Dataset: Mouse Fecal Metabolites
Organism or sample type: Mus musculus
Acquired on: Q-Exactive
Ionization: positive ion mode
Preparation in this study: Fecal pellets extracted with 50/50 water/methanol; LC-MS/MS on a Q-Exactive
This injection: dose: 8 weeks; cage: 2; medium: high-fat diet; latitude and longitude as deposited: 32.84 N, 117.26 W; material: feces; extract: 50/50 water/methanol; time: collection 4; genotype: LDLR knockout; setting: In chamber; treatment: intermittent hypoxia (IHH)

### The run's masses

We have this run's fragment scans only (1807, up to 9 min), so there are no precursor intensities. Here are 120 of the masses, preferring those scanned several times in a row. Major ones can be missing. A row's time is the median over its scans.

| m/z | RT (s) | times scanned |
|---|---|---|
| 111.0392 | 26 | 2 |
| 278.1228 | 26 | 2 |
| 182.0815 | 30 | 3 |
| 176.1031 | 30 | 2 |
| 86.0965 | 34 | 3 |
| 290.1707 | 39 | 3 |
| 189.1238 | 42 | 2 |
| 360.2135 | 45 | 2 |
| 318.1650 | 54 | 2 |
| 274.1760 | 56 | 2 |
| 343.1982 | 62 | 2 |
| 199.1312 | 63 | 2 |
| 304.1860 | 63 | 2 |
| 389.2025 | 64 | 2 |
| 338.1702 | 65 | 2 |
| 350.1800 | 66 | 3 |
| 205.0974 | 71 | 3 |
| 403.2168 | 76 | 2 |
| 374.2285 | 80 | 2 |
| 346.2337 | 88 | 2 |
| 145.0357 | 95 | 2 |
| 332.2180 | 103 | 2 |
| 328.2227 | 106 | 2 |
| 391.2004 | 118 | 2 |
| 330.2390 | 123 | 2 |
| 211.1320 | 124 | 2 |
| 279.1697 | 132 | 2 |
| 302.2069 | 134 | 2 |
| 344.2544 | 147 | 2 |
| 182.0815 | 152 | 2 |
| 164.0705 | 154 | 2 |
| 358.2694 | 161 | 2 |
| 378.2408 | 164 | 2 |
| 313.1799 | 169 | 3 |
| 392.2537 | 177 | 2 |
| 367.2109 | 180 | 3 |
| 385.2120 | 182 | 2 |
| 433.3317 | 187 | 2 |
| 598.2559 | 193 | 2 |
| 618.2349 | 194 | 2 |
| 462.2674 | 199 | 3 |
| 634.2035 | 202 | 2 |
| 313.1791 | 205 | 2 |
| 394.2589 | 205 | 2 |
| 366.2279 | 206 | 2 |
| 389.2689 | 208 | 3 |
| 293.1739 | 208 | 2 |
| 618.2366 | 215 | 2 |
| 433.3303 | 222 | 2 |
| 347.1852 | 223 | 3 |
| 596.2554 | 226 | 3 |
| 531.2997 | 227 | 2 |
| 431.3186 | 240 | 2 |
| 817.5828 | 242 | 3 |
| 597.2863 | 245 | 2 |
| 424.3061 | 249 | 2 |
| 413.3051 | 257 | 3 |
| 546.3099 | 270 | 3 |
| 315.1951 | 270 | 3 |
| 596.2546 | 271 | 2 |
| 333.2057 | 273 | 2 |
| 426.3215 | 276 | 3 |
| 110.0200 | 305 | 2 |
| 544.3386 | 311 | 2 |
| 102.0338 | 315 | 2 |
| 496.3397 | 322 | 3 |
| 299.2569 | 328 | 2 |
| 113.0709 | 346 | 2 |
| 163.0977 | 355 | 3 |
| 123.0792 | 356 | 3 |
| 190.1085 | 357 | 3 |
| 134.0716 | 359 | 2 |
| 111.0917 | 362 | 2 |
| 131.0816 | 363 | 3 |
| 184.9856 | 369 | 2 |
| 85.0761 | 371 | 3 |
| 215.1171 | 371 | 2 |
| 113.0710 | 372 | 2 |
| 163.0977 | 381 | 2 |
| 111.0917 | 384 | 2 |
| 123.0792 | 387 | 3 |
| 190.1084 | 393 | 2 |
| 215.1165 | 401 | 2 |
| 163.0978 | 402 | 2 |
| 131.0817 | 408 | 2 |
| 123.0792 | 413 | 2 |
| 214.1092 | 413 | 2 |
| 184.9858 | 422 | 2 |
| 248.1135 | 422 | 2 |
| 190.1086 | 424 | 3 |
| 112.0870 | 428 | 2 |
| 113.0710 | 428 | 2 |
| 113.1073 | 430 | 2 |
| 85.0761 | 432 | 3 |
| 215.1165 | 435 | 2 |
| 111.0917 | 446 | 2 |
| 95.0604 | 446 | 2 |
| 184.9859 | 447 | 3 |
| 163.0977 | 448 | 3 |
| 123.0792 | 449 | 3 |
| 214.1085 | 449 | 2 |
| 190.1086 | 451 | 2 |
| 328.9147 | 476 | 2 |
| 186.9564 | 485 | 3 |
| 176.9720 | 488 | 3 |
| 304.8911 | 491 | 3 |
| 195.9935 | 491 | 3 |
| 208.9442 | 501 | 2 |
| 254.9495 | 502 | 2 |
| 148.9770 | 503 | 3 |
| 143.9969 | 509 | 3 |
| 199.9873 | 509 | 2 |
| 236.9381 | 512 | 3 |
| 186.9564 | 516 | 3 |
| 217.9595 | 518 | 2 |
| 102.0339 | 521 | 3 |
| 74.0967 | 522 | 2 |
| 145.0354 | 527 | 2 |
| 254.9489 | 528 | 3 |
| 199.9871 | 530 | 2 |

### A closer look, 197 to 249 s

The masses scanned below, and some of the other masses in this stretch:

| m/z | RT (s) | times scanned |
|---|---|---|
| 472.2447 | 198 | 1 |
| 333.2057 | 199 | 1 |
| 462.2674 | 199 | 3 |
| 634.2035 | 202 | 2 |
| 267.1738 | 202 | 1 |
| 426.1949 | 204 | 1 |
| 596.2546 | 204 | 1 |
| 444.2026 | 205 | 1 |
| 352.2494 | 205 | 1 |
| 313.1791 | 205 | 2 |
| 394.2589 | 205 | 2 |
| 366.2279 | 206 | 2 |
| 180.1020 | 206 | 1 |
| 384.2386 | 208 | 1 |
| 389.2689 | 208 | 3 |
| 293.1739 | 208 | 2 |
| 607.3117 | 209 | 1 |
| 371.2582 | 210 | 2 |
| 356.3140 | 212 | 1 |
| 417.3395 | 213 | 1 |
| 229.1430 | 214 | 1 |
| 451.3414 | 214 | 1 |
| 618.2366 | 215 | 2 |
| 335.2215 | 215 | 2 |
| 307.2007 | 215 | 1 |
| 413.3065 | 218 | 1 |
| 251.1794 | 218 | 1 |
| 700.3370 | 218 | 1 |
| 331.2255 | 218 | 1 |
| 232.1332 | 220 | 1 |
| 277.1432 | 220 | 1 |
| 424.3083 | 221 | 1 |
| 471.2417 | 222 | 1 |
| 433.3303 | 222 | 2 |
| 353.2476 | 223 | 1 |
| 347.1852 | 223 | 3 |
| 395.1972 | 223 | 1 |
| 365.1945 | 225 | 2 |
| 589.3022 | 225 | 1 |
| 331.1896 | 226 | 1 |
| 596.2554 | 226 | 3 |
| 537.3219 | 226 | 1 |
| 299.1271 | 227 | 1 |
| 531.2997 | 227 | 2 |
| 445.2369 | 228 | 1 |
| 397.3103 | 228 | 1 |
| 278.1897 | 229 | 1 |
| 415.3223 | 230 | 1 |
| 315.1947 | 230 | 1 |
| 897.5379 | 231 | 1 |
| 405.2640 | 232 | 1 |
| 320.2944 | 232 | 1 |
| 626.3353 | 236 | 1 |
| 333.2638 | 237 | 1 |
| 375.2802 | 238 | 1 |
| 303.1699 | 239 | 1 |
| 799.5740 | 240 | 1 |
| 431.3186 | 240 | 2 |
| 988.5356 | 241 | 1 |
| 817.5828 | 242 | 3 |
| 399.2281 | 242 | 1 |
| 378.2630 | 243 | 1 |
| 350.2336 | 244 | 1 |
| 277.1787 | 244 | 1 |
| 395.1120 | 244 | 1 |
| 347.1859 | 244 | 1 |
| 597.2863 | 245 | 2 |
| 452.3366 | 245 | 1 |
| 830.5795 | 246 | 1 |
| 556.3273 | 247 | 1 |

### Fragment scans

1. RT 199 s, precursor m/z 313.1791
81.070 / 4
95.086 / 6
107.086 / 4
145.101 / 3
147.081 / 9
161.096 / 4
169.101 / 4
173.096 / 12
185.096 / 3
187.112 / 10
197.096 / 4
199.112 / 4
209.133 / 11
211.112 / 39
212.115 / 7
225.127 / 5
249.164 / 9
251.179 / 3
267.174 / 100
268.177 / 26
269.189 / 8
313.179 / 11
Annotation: Composition C20H25O3+; not identified further. Estimated probability 1.00.
Fragment ions: m/z 81.070 C6H9+; m/z 95.086 C7H11+; m/z 147.081 C10H11O+; m/z 173.096 C12H13O+; m/z 187.112 C13H15O+; m/z 197.096 C14H13O+; m/z 209.133 C16H17+; m/z 211.112 C15H15O+; m/z 225.127 C16H17O+; m/z 249.164 C19H21+; m/z 267.174 C19H23O+; m/z 269.189 C19H25O+; m/z 313.179 C20H25O3+ precursor

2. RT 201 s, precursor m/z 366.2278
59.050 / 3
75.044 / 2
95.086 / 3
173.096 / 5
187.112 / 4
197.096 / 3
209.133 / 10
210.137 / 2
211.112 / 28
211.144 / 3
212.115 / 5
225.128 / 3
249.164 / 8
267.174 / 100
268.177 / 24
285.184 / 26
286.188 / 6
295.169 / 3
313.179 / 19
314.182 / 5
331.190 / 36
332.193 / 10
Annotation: Likely formula C20H28O5 ([M+NH4]+, ion C20H32NO5+). Estimated probability 0.95. Likely class: Prenol lipids.
Fragment ions: m/z 173.096 C12H13O+; m/z 187.112 C13H15O+; m/z 249.164 C19H21+; m/z 267.174 C19H23O+; m/z 285.184 C19H25O2+; m/z 313.179 C20H25O3+; m/z 331.190 C20H27O4+

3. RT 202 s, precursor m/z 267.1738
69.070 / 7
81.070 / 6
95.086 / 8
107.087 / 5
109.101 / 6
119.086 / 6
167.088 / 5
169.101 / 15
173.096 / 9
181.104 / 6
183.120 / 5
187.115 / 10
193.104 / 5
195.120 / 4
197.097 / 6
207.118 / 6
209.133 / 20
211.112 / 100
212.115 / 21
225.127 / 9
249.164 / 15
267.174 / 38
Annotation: Composition C19H23O+; not identified further. Estimated probability 0.99.
Fragment ions: m/z 69.070 C5H9+; m/z 81.070 C6H9+; m/z 95.086 C7H11+; m/z 107.087 C8H11+; m/z 109.101 C8H13+; m/z 119.086 C9H11+; m/z 169.101 C13H13+; m/z 173.096 C12H13O+; m/z 197.097 C14H13O+; m/z 207.118 C16H15+; m/z 209.133 C16H17+; m/z 211.112 C15H15O+; m/z 225.127 C16H17O+; m/z 249.164 C19H21+; m/z 267.174 C19H23O+ precursor

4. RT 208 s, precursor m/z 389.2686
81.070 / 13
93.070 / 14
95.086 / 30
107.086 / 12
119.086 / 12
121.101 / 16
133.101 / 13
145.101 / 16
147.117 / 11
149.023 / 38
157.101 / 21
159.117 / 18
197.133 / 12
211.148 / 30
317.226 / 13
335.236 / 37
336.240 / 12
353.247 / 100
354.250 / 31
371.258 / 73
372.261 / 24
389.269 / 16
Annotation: Composition C24H37O4+; not identified further. Estimated probability 1.00. Likely class: Steroids and steroid derivatives.
Fragment ions: m/z 81.070 C6H9+; m/z 93.070 C7H9+; m/z 95.086 C7H11+; m/z 107.086 C8H11+; m/z 119.086 C9H11+; m/z 121.101 C9H13+; m/z 133.101 C10H13+; m/z 145.101 C11H13+; m/z 147.117 C11H15+; m/z 149.023 C8H5O3+; m/z 157.101 C12H13+; m/z 159.117 C12H15+; m/z 197.133 C15H17+; m/z 211.148 C16H19+; m/z 317.226 C24H29+; m/z 335.236 C24H31O+; m/z 353.247 C24H33O2+; m/z 371.258 C24H35O3+; m/z 389.269 C24H37O4+ precursor

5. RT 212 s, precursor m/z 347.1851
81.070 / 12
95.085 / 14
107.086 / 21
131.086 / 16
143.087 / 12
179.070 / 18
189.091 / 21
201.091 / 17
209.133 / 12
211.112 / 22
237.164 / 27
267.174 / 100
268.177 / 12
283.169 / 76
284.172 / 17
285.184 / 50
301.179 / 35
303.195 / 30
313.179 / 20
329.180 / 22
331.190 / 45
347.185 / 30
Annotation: Composition C20H27O5+; not identified further. Estimated probability 1.00.
Fragment ions: m/z 81.070 C6H9+; m/z 95.085 C7H11+; m/z 107.086 C8H11+; m/z 131.086 C10H11+; m/z 179.070 C10H11O3+; m/z 189.091 C12H13O2+; m/z 201.091 C13H13O2+; m/z 209.133 C16H17+; m/z 211.112 C15H15O+; m/z 237.164 C18H21+; m/z 267.174 C19H23O+; m/z 283.169 C19H23O2+; m/z 285.184 C19H25O2+; m/z 301.179 C19H25O3+; m/z 303.195 C19H27O3+; m/z 347.185 C20H27O5+ precursor

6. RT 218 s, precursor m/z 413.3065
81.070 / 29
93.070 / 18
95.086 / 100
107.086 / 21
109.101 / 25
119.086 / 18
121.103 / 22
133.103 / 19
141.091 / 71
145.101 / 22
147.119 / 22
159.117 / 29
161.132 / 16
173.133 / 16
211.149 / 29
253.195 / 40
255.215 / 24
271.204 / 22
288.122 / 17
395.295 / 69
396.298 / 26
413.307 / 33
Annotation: Composition C27H41O3+; not identified further. Estimated probability 1.00.
Fragment ions: m/z 81.070 C6H9+; m/z 93.070 C7H9+; m/z 95.086 C7H11+; m/z 107.086 C8H11+; m/z 109.101 C8H13+; m/z 119.086 C9H11+; m/z 141.091 C8H13O2+; m/z 145.101 C11H13+; m/z 159.117 C12H15+; m/z 161.132 C12H17+; m/z 173.133 C13H17+; m/z 211.149 C16H19+; m/z 253.195 C19H25+; m/z 271.204 C19H27O+; m/z 395.295 C27H39O2+; m/z 413.307 C27H41O3+ precursor

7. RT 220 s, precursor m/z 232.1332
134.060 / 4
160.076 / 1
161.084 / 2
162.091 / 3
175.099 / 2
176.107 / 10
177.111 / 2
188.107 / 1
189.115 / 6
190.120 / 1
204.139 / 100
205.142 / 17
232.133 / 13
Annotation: Composition C14H18NO2+; not identified further. Estimated probability 1.00.
Fragment ions: m/z 176.107 C11H14NO+; m/z 204.139 C13H18NO+; m/z 232.133 C14H18NO2+ precursor

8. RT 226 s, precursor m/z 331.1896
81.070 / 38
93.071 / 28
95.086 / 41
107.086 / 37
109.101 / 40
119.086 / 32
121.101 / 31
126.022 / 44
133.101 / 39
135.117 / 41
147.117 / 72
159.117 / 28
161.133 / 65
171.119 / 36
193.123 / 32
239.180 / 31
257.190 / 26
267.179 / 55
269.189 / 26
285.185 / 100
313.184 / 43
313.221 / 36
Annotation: Composition C20H27O4+; not identified further. Estimated probability 0.99.
Fragment ions: m/z 81.070 C6H9+; m/z 93.071 C7H9+; m/z 95.086 C7H11+; m/z 107.086 C8H11+; m/z 109.101 C8H13+; m/z 119.086 C9H11+; m/z 121.101 C9H13+; m/z 133.101 C10H13+; m/z 135.117 C10H15+; m/z 147.117 C11H15+; m/z 159.117 C12H15+; m/z 161.133 C12H17+; m/z 193.123 C12H17O2+; m/z 239.180 C18H23+; m/z 257.190 C18H25O+; m/z 269.189 C19H25O+; m/z 285.185 C19H25O2+

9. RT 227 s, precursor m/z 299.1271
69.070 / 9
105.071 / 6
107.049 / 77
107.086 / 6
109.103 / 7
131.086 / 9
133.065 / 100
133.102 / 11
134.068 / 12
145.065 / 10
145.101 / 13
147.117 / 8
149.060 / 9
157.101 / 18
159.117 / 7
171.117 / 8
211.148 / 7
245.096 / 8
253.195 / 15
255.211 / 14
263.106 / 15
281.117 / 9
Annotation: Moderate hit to Enterolactone, O=C1OCC(Cc2cccc(O)c2)C1Cc1cccc(O)c1; C18H18O4 as [M+H]+. The formula is firmer than the structure. Class: Lignans, neolignans and related compounds > Furanoid lignans.
Fragment ions: m/z 105.071 C8H9+; m/z 107.049 C7H7O+; m/z 133.065 C9H9O+; m/z 145.065 C10H9O+; m/z 149.060 C9H9O2+; m/z 245.096 C18H13O+; m/z 263.106 C18H15O2+; m/z 281.117 C18H17O3+

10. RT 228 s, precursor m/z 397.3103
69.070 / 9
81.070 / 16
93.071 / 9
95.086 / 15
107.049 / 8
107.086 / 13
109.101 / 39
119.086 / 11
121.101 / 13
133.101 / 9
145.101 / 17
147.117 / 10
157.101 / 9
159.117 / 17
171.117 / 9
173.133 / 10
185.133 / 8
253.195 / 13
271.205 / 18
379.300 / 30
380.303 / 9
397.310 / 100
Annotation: Composition C27H41O2+; not identified further. Estimated probability 1.00. Likely class: Steroids and steroid derivatives.
Fragment ions: m/z 69.070 C5H9+; m/z 81.070 C6H9+; m/z 93.071 C7H9+; m/z 95.086 C7H11+; m/z 107.049 C7H7O+; m/z 107.086 C8H11+; m/z 109.101 C8H13+; m/z 119.086 C9H11+; m/z 121.101 C9H13+; m/z 133.101 C10H13+; m/z 145.101 C11H13+; m/z 147.117 C11H15+; m/z 157.101 C12H13+; m/z 159.117 C12H15+; m/z 171.117 C13H15+; m/z 173.133 C13H17+; m/z 185.133 C14H17+; m/z 253.195 C19H25+; m/z 271.205 C19H27O+; m/z 379.300 C27H39O+; m/z 397.310 C27H41O2+ precursor

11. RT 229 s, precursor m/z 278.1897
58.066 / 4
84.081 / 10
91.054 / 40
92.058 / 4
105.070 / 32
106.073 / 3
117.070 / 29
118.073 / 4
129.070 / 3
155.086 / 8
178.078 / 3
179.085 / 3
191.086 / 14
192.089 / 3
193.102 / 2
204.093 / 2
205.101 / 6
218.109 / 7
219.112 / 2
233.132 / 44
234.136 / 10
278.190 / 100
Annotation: Amitriptyline, C20H23N, [M+H]+, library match (level 2). SMILES CN(C)CCC=C1c2ccccc2CCc2ccccc21. (Benzenoids > Dibenzocycloheptenes).
Fragment ions: m/z 58.066 C3H8N+ dimethyliminium; m/z 84.081 C5H10N+; m/z 91.054 C7H7+ benzyl/tropylium; m/z 105.070 C8H9+; m/z 117.070 C9H9+; m/z 129.070 C10H9+; m/z 155.086 C12H11+; m/z 179.085 C14H11+; m/z 191.086 C15H11+; m/z 193.102 C15H13+; m/z 205.101 C16H13+ (piece *C=C1c2ccccc2CCc2ccccc21); m/z 218.109 C17H14+•; m/z 233.132 C18H17+; m/z 278.190 C20H24N+ precursor

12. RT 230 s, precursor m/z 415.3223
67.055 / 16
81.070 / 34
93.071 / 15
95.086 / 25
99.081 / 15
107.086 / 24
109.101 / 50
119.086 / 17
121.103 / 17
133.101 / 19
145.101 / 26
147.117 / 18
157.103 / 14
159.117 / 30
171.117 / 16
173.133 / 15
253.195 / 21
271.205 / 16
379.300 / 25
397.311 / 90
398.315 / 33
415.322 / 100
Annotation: Composition C27H43O3+; not identified further. Estimated probability 1.00. Likely class: Steroids and steroid derivatives.
Fragment ions: m/z 67.055 C5H7+; m/z 81.070 C6H9+; m/z 93.071 C7H9+; m/z 95.086 C7H11+; m/z 99.081 C6H11O+; m/z 107.086 C8H11+; m/z 109.101 C8H13+; m/z 119.086 C9H11+; m/z 133.101 C10H13+; m/z 145.101 C11H13+; m/z 147.117 C11H15+; m/z 159.117 C12H15+; m/z 171.117 C13H15+; m/z 173.133 C13H17+; m/z 253.195 C19H25+; m/z 271.205 C19H27O+; m/z 379.300 C27H39O+; m/z 397.311 C27H41O2+; m/z 415.322 C27H43O3+ precursor

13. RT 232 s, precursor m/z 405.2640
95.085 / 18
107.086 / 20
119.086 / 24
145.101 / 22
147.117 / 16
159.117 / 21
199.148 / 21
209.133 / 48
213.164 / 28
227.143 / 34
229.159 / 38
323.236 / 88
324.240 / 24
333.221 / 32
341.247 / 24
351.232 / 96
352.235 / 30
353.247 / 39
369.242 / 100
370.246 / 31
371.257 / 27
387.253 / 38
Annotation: Likely formula C24H36O5 ([M+H]+, ion C24H37O5+). Estimated probability 0.93. Likely class: Steroids and steroid derivatives.
Structure candidates for C24H36O5 [M+H]+, most likely first: 0.10 7beta-hydroxy-3,12-dioxo-5beta-cholan-24-oate, CC(CCC(=O)O)C1CCC2C3C(O)CC4CC(=O)CCC4(C)C3CC(=O)C12C; 0.90 other
Fragment ions: m/z 95.085 C7H11+; m/z 107.086 C8H11+; m/z 119.086 C9H11+; m/z 145.101 C11H13+; m/z 147.117 C11H15+; m/z 159.117 C12H15+; m/z 199.148 C15H19+; m/z 209.133 C16H17+; m/z 213.164 C16H21+; m/z 227.143 C16H19O+; m/z 229.159 C16H21O+; m/z 323.236 C23H31O+; m/z 333.221 C24H29O+; m/z 341.247 C23H33O2+; m/z 351.232 C24H31O2+; m/z 369.242 C24H33O3+; m/z 387.253 C24H35O4+

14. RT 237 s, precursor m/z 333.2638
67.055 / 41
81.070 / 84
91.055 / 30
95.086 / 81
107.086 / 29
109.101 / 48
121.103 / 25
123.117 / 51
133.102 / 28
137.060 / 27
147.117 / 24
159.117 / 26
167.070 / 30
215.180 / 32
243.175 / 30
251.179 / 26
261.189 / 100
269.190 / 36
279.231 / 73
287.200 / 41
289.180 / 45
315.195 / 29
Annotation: Ion formula probably C18H37O5+. Estimated probability 0.57.
Structure candidates for C18H36O5 [M+H]+, most likely first: 0.14 Isophloionolic acid, O=C(O)CCCCCCCC(O)C(O)CCCCCCCCO; 0.03 5,8,12-trihydroxyoctadecanoic acid, CCCCCCC(O)CCCC(O)CCC(O)CCCC(=O)O; 0.83 other
Fragment ions: m/z 67.055 C5H7+; m/z 81.070 C6H9+; m/z 91.055 C7H7+; m/z 95.086 C7H11+; m/z 107.086 C8H11+; m/z 109.101 C8H13+; m/z 123.117 C9H15+; m/z 133.102 C10H13+; m/z 137.060 C8H9O2+; m/z 147.117 C11H15+; m/z 159.117 C12H15+; m/z 215.180 C16H23+; m/z 279.231 C18H31O2+

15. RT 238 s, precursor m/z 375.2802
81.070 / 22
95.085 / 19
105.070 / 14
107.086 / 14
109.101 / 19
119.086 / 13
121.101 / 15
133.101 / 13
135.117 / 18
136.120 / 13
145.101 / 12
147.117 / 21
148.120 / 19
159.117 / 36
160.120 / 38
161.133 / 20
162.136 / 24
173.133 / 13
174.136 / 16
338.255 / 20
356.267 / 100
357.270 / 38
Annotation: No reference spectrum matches. No formula scored well. Small ions: 173.133 C13H17+, 161.133 C12H17+, 159.117 C12H15+, 147.117 C11H15+, 145.101 C11H13+, 135.117 C10H15+, 133.101 C10H13+, 121.101 C9H13+, 119.086 C9H11+, 109.101 C8H13+, 107.086 C8H11+, 105.070 C8H9+, 95.085 C7H11+, 81.070 C6H9+.

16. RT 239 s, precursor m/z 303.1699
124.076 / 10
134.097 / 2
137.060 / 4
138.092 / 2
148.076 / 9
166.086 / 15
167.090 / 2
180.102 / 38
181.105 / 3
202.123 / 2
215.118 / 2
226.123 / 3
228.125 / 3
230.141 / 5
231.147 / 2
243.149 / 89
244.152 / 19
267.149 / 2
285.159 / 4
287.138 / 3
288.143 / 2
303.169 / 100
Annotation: Tentatively CCC1=C(C)C(=O)NC1=Cc1[nH]c(C)c(CCC(=O)O)c1C or a related isomer (C17H22N2O3, [M+H]+). Estimated probability 0.52.
Structure candidates for C17H22N2O3 [M+H]+, most likely first: 0.29 CCC1=C(C)C(=O)NC1=Cc1[nH]c(C)c(CCC(=O)O)c1C; 0.05 CCC1=C(CC)C(=Cc2[nH]cc(CCC(=O)O)c2C)NC1=O; 0.04 CCC1=C(C)C(=O)NC1=Cc1cc(C)c(CCCC(=O)O)[nH]1; 0.62 other
Fragment ions: m/z 124.076 C7H10NO+; m/z 148.076 C9H10NO+; m/z 166.086 C9H12NO2+; m/z 180.102 C10H14NO2+; m/z 243.149 C15H19N2O+; m/z 285.159 C17H21N2O2+; m/z 303.169 C17H23N2O3+ precursor

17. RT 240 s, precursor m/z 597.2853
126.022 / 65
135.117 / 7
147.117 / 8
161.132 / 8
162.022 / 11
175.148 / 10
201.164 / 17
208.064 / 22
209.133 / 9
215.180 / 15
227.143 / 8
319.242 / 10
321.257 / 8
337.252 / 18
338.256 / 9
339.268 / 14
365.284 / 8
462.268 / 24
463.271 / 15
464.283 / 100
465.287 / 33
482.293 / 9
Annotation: Tentatively Taurochenodeoxycholic acid 3-sulfate, CC(CCC(=O)NCCS(=O)(=O)O)C1CCC2C3C(O)CC4CC(OS(=O)(=O)O)CCC4(C)C3CCC12C or a related isomer (C26H45NO9S2, [M+NH4]+). Estimated probability 0.58.
Structure candidates for C26H45NO9S2 [M+NH4]+, most likely first: 0.18 Taurochenodeoxycholic acid 3-sulfate, CC(CCC(=O)NCCS(=O)(=O)O)C1CCC2C3C(O)CC4CC(OS(=O)(=O)O)CCC4(C)C3CCC12C; 0.04 Taurochenodeoxycholic acid 7-sulfate, CC(CCC(=O)NCCS(=O)(=O)O)C1CCC2C3C(OS(=O)(=O)O)CC4CC(O)CCC4(C)C3CCC12C; 0.78 other
Fragment ions: m/z 126.022 C2H8NO3S+; m/z 135.117 C10H15+; m/z 147.117 C11H15+; m/z 161.132 C12H17+; m/z 162.022 C5H8NO3S+; m/z 175.148 C13H19+; m/z 201.164 C15H21+; m/z 208.064 C7H14NO4S+; m/z 215.180 C16H23+; m/z 227.143 C16H19O+; m/z 338.256 C16H36NO6+; m/z 339.268 C24H35O+; m/z 365.284 C18H41N2O3S+; m/z 463.271 C23H43O7S+

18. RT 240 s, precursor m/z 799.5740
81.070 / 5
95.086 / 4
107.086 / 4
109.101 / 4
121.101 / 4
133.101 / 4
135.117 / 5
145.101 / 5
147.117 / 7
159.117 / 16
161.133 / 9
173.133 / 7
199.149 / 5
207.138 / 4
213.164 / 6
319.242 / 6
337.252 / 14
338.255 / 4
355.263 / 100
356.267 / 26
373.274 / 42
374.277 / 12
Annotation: Ion formula probably C48H79O9+. This ion alone may not settle the call. Estimated probability 0.78.
Fragment ions: m/z 81.070 C6H9+; m/z 95.086 C7H11+; m/z 109.101 C8H13+; m/z 133.101 C10H13+; m/z 135.117 C10H15+; m/z 145.101 C11H13+; m/z 147.117 C11H15+; m/z 159.117 C12H15+; m/z 161.133 C12H17+; m/z 173.133 C13H17+; m/z 199.149 C15H19+; m/z 207.138 C13H19O2+; m/z 213.164 C16H21+; m/z 319.242 C24H31+; m/z 337.252 C24H33O+; m/z 355.263 C24H35O2+; m/z 373.274 C24H37O3+

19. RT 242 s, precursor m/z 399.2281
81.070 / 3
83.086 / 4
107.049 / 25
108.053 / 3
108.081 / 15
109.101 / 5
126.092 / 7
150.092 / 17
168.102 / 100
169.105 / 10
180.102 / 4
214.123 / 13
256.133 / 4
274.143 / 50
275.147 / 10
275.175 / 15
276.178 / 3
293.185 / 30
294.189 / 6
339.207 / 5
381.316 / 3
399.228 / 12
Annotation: Likely formula C23H30N2O4 ([M+H]+, ion C23H31N2O4+). Estimated probability 0.83.
Fragment ions: m/z 107.049 C7H7O+; m/z 108.081 C7H10N+; m/z 109.101 C8H13+; m/z 126.092 C7H12NO+; m/z 150.092 C9H12NO+; m/z 168.102 C9H14NO2+; m/z 180.102 C10H14NO2+; m/z 214.123 C14H16NO+; m/z 256.133 C16H18NO2+; m/z 274.143 C16H20NO3+; m/z 275.175 C16H23N2O2+; m/z 293.185 C16H25N2O3+; m/z 339.207 C21H27N2O2+; m/z 399.228 C23H31N2O4+ precursor

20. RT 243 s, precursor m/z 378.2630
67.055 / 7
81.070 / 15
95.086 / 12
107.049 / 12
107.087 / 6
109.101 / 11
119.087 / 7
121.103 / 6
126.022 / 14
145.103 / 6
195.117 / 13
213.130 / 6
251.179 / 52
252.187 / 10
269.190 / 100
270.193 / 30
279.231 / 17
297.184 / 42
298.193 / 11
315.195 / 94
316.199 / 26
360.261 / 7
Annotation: Likely formula C22H32O4 ([M+NH4]+, ion C22H36NO4+). Estimated probability 0.84. Likely class: Prenol lipids.
Fragment ions: m/z 67.055 C5H7+; m/z 81.070 C6H9+; m/z 95.086 C7H11+; m/z 107.049 C7H7O+; m/z 107.087 C8H11+; m/z 109.101 C8H13+; m/z 195.117 C15H15+; m/z 251.179 C19H23+; m/z 269.190 C19H25O+; m/z 279.231 C18H31O2+; m/z 297.184 C20H25O2+; m/z 298.193 C20H26O2+•; m/z 315.195 C20H27O3+

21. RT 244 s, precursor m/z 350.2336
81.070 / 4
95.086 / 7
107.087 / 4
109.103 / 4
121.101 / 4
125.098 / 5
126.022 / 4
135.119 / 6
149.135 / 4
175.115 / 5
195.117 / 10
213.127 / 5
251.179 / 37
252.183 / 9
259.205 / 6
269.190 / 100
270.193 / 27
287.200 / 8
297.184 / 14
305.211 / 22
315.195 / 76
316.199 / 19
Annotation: Tentatively CC(C)(O)c1ccc2c(c1)C(O)CC1C(C)(C(=O)O)CCCC21C or a related isomer (C20H28O4, [M+NH4]+). Estimated probability 0.64.
Structure candidates for C20H28O4 [M+NH4]+, most likely first: 0.28 CC(C)(O)c1ccc2c(c1)C(O)CC1C(C)(C(=O)O)CCCC21C; 0.12 CC(CO)c1ccc2c(c1)C(O)CC1C(C)(C(=O)O)CCCC21C; 0.05 1beta,7beta-Dihydroxydehydroabietic acid, CC(C)c1ccc2c(c1)C(O)CC1C(C)(C(=O)O)CCC(O)C21C; 0.03 CC(C)(O)c1ccc2c(c1)CCC1C(C)(C(=O)O)CCC(O)C21C; 0.03 CC(O)(CO)c1ccc2c(c1)CCC1C(C)(C(=O)O)CCCC21C; 0.49 other
Fragment ions: m/z 81.070 C6H9+; m/z 95.086 C7H11+; m/z 107.087 C8H11+; m/z 251.179 C19H23+; m/z 259.205 C18H27O+; m/z 269.190 C19H25O+; m/z 287.200 C19H27O2+; m/z 297.184 C20H25O2+; m/z 305.211 C19H29O3+; m/z 315.195 C20H27O3+

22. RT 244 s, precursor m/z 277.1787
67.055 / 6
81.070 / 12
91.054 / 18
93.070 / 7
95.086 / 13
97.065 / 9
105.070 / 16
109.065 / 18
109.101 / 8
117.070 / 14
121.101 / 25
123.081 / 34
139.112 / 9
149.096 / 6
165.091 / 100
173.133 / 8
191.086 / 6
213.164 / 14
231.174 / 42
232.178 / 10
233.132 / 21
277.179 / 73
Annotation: [M+H]+ of C17H24O3; best candidate, uncertain: 13-Keto-8(14)-Podocarpen-18-oic acid, CC1(C(=O)O)CCCC2(C)C3CCC(=O)C=C3CCC12. Estimated probability 0.60.
Structure candidates for C17H24O3 [M+H]+, most likely first: 0.60 13-Keto-8(14)-Podocarpen-18-oic acid, CC1(C(=O)O)CCCC2(C)C3CCC(=O)C=C3CCC12; 0.40 other
Fragment ions: m/z 67.055 C5H7+; m/z 81.070 C6H9+; m/z 91.054 C7H7+; m/z 93.070 C7H9+; m/z 95.086 C7H11+; m/z 97.065 C6H9O+; m/z 105.070 C8H9+; m/z 109.065 C7H9O+; m/z 109.101 C8H13+; m/z 117.070 C9H9+; m/z 121.101 C9H13+; m/z 123.081 C8H11O+; m/z 139.112 C9H15O+; m/z 149.096 C10H13O+; m/z 165.091 C10H13O2+; m/z 173.133 C13H17+; m/z 213.164 C16H21+; m/z 231.174 C16H23O+; m/z 277.179 C17H25O3+ precursor

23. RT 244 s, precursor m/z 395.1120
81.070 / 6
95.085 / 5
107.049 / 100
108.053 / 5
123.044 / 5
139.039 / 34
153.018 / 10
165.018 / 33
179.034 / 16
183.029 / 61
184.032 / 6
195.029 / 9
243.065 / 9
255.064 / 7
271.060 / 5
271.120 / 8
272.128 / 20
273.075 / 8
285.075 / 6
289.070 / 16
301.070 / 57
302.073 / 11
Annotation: Likely formula C22H18O7 ([M+H]+, ion C22H19O7+). Estimated probability 0.98.
Structure candidates for C22H18O7 [M+H]+, most likely first: 0.11 O=C1c2c(O)cc(O)c(Cc3ccccc3O)c2OC(c2ccc(O)cc2)C1O (in silico); 0.04 Gericudranin E, O=C1c2c(cc(O)c(Cc3ccc(O)cc3)c2O)OC(c2ccc(O)cc2)C1O; 0.03 O=C1c2c(cc(O)c(Cc3ccccc3O)c2O)OC(c2ccc(O)cc2)C1O (in silico); 0.82 other
Fragment ions: m/z 81.070 C6H9+; m/z 95.085 C7H11+; m/z 107.049 C7H7O+; m/z 123.044 C7H7O2+; m/z 139.039 C7H7O3+; m/z 153.018 C7H5O4+; m/z 165.018 C8H5O4+; m/z 179.034 C9H7O4+; m/z 183.029 C8H7O5+; m/z 195.029 C9H7O5+; m/z 243.065 C14H11O4+; m/z 255.064 C15H11O4+; m/z 271.060 C15H11O5+; m/z 273.075 C15H13O5+; m/z 285.075 C16H13O5+; m/z 289.070 C15H13O6+; m/z 301.070 C16H13O6+

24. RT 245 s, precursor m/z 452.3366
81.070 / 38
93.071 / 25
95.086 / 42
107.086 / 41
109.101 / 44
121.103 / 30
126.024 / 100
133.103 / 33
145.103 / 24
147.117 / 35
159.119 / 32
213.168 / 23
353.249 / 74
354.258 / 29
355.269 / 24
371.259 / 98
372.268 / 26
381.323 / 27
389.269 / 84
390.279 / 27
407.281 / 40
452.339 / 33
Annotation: Ion formula probably C26H46NO5+. Estimated probability 0.89.
Fragment ions: m/z 81.070 C6H9+; m/z 93.071 C7H9+; m/z 95.086 C7H11+; m/z 107.086 C8H11+; m/z 109.101 C8H13+; m/z 147.117 C11H15+; m/z 353.249 C24H33O2+; m/z 354.258 C24H34O2+•; m/z 371.259 C24H35O3+; m/z 372.268 C24H36O3+•; m/z 389.269 C24H37O4+; m/z 390.279 C24H38O4+•; m/z 407.281 C24H39O5+; m/z 452.339 C26H46NO5+ precursor

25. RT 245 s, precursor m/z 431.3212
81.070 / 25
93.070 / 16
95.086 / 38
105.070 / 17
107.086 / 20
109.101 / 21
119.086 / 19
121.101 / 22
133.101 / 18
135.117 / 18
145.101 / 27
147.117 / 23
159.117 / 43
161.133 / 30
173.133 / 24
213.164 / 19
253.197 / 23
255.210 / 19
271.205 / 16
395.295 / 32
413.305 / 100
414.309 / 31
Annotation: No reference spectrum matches. No formula scored well. Small ions: 173.133 C13H17+, 161.133 C12H17+, 159.117 C12H15+, 147.117 C11H15+, 145.101 C11H13+, 135.117 C10H15+, 133.101 C10H13+, 121.101 C9H13+, 119.086 C9H11+, 109.101 C8H13+, 107.086 C8H11+, 105.070 C8H9+, 95.086 C7H11+, 93.070 C7H9+, 81.070 C6H9+.

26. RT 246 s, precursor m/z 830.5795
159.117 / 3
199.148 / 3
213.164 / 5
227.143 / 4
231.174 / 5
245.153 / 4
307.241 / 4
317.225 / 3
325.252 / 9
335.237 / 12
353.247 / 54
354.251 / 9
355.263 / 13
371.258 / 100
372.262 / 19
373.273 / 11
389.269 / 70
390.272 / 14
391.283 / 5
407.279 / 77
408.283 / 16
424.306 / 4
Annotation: [2M+NH4]+ of C24H38O5; probably 3-Dehydrocholic acid, CC(CCC(=O)O)C1CCC2C3C(O)CC4CC(=O)CCC4(C)C3CC(O)C12C or a near isomer. Estimated probability 0.77. Likely class: Steroids and steroid derivatives. This ion alone may not settle the call.
Fragment ions: m/z 213.164 C16H21+; m/z 227.143 C16H19O+; m/z 231.174 C16H23O+; m/z 245.153 C16H21O2+; m/z 325.252 C23H33O+; m/z 335.237 C24H31O+; m/z 353.247 C24H33O2+; m/z 355.263 C24H35O2+; m/z 371.258 C24H35O3+; m/z 373.273 C24H37O3+; m/z 389.269 C24H37O4+; m/z 391.283 C24H39O4+; m/z 407.279 C24H39O5+; m/z 424.306 C24H42NO5+

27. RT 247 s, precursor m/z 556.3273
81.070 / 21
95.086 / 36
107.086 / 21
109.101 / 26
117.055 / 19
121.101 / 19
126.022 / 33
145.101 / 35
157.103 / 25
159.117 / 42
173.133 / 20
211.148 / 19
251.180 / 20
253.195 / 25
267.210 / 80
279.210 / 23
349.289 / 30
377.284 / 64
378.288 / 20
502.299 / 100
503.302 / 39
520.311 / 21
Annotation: Likely formula C29H49NO7S ([M+H]+, ion C29H50NO7S+). Estimated probability 0.86. Likely class: Steroids and steroid derivatives.
Fragment ions: m/z 81.070 C6H9+; m/z 95.086 C7H11+; m/z 107.086 C8H11+; m/z 109.101 C8H13+; m/z 117.055 C5H9O3+; m/z 121.101 C9H13+; m/z 126.022 C2H8NO3S+; m/z 145.101 C11H13+; m/z 157.103 C9H17S+; m/z 159.117 C12H15+; m/z 173.133 C13H17+; m/z 211.148 C16H19+; m/z 251.180 C19H23+; m/z 253.195 C19H25+; m/z 267.210 C20H27+; m/z 279.210 C21H27+; m/z 349.289 C26H37+; m/z 377.284 C27H37O+; m/z 502.299 C29H44NO4S+; m/z 520.311 C29H46NO5S+

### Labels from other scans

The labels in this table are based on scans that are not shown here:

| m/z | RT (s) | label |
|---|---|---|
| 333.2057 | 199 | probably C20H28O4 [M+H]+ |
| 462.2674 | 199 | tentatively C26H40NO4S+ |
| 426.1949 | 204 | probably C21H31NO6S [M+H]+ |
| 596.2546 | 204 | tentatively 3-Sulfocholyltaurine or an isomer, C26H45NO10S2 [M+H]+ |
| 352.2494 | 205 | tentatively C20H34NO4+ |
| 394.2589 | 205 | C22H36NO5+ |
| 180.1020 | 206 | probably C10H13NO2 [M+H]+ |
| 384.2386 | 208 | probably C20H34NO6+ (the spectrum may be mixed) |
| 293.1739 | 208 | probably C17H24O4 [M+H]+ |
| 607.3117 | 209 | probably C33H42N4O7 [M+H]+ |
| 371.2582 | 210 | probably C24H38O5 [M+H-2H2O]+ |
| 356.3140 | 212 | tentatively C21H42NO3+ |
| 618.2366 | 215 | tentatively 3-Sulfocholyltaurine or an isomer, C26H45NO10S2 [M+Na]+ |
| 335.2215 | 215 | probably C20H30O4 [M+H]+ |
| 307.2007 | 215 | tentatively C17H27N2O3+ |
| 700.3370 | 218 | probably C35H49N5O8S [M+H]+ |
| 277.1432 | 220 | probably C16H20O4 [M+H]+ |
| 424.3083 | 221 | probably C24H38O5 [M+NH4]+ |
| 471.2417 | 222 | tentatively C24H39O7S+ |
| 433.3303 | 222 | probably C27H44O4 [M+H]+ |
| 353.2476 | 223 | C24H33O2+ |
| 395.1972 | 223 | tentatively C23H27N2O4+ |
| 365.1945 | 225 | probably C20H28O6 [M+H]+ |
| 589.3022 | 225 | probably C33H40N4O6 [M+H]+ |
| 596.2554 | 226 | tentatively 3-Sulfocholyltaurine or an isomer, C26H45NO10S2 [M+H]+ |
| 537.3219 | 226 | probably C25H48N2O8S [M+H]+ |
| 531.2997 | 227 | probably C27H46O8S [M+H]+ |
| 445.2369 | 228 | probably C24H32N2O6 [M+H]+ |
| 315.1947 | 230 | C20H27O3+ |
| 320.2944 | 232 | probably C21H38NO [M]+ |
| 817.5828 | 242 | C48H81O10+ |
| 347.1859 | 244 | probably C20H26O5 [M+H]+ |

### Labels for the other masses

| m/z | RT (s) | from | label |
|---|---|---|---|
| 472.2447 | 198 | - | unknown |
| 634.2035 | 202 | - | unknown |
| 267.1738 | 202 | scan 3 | C19H23O+ |
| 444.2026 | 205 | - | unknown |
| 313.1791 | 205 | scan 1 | C20H25O3+ |
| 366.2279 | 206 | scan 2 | probably C20H28O5 [M+NH4]+ |
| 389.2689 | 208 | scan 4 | C24H37O4+ |
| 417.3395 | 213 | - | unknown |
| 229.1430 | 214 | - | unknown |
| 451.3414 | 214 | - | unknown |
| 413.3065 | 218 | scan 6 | C27H41O3+ |
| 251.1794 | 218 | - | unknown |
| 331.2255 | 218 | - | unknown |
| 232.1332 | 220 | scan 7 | C14H18NO2+ |
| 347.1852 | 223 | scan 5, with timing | probably [M+H-H2O]+ of the molecule that gives 365.1945 (C20H28O6) |
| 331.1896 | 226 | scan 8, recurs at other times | C20H27O4+ (perhaps background, or a peak's tail) |
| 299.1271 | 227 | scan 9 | tentatively Enterolactone or an isomer, C18H18O4 [M+H]+ |
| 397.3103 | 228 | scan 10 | C27H41O2+ |
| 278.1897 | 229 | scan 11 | putatively Amitriptyline, C20H23N [M+H]+ |
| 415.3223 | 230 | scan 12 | C27H43O3+ |
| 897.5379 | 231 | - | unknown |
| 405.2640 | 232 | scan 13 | probably C24H36O5 [M+H]+ |
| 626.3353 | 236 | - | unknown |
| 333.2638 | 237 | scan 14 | tentatively C18H37O5+ |
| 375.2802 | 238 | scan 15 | unknown |
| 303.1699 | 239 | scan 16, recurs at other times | tentatively CCC1=C(C)C(=O)NC1=Cc1[nH]c(C)c(CCC(=O)O)c1C or an isomer, C17H22N2O3 [M+H]+ (perhaps background, or a peak's tail) |
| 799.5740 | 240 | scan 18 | tentatively C48H79O9+ |
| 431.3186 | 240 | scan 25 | unknown |
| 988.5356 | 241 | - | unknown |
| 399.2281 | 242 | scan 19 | probably C23H30N2O4 [M+H]+ |
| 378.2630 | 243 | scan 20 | probably C22H32O4 [M+NH4]+ |
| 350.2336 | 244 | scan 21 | tentatively CC(C)(O)c1ccc2c(c1)C(O)CC1C(C)(C(=O)O)CCCC21C or an isomer, C20H28O4 [M+NH4]+ |
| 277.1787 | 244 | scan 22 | tentatively 13-Keto-8(14)-Podocarpen-18-oic acid, C17H24O3 [M+H]+ |
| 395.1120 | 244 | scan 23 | probably C22H18O7 [M+H]+ |
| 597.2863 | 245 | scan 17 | tentatively Taurochenodeoxycholic acid 3-sulfate or an isomer, C26H45NO9S2 [M+NH4]+ |
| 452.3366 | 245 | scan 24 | tentatively C26H46NO5+ |
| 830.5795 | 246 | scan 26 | likely 3-Dehydrocholic acid or an isomer, C24H38O5 [2M+NH4]+ |
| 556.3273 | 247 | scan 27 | probably C29H49NO7S [M+H]+ |

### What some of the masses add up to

- At 225 s, 2 masses probably come from one molecule, C20H28O6: 365.1945 [M+H]+ and 347.1852 [M+H-H2O]+.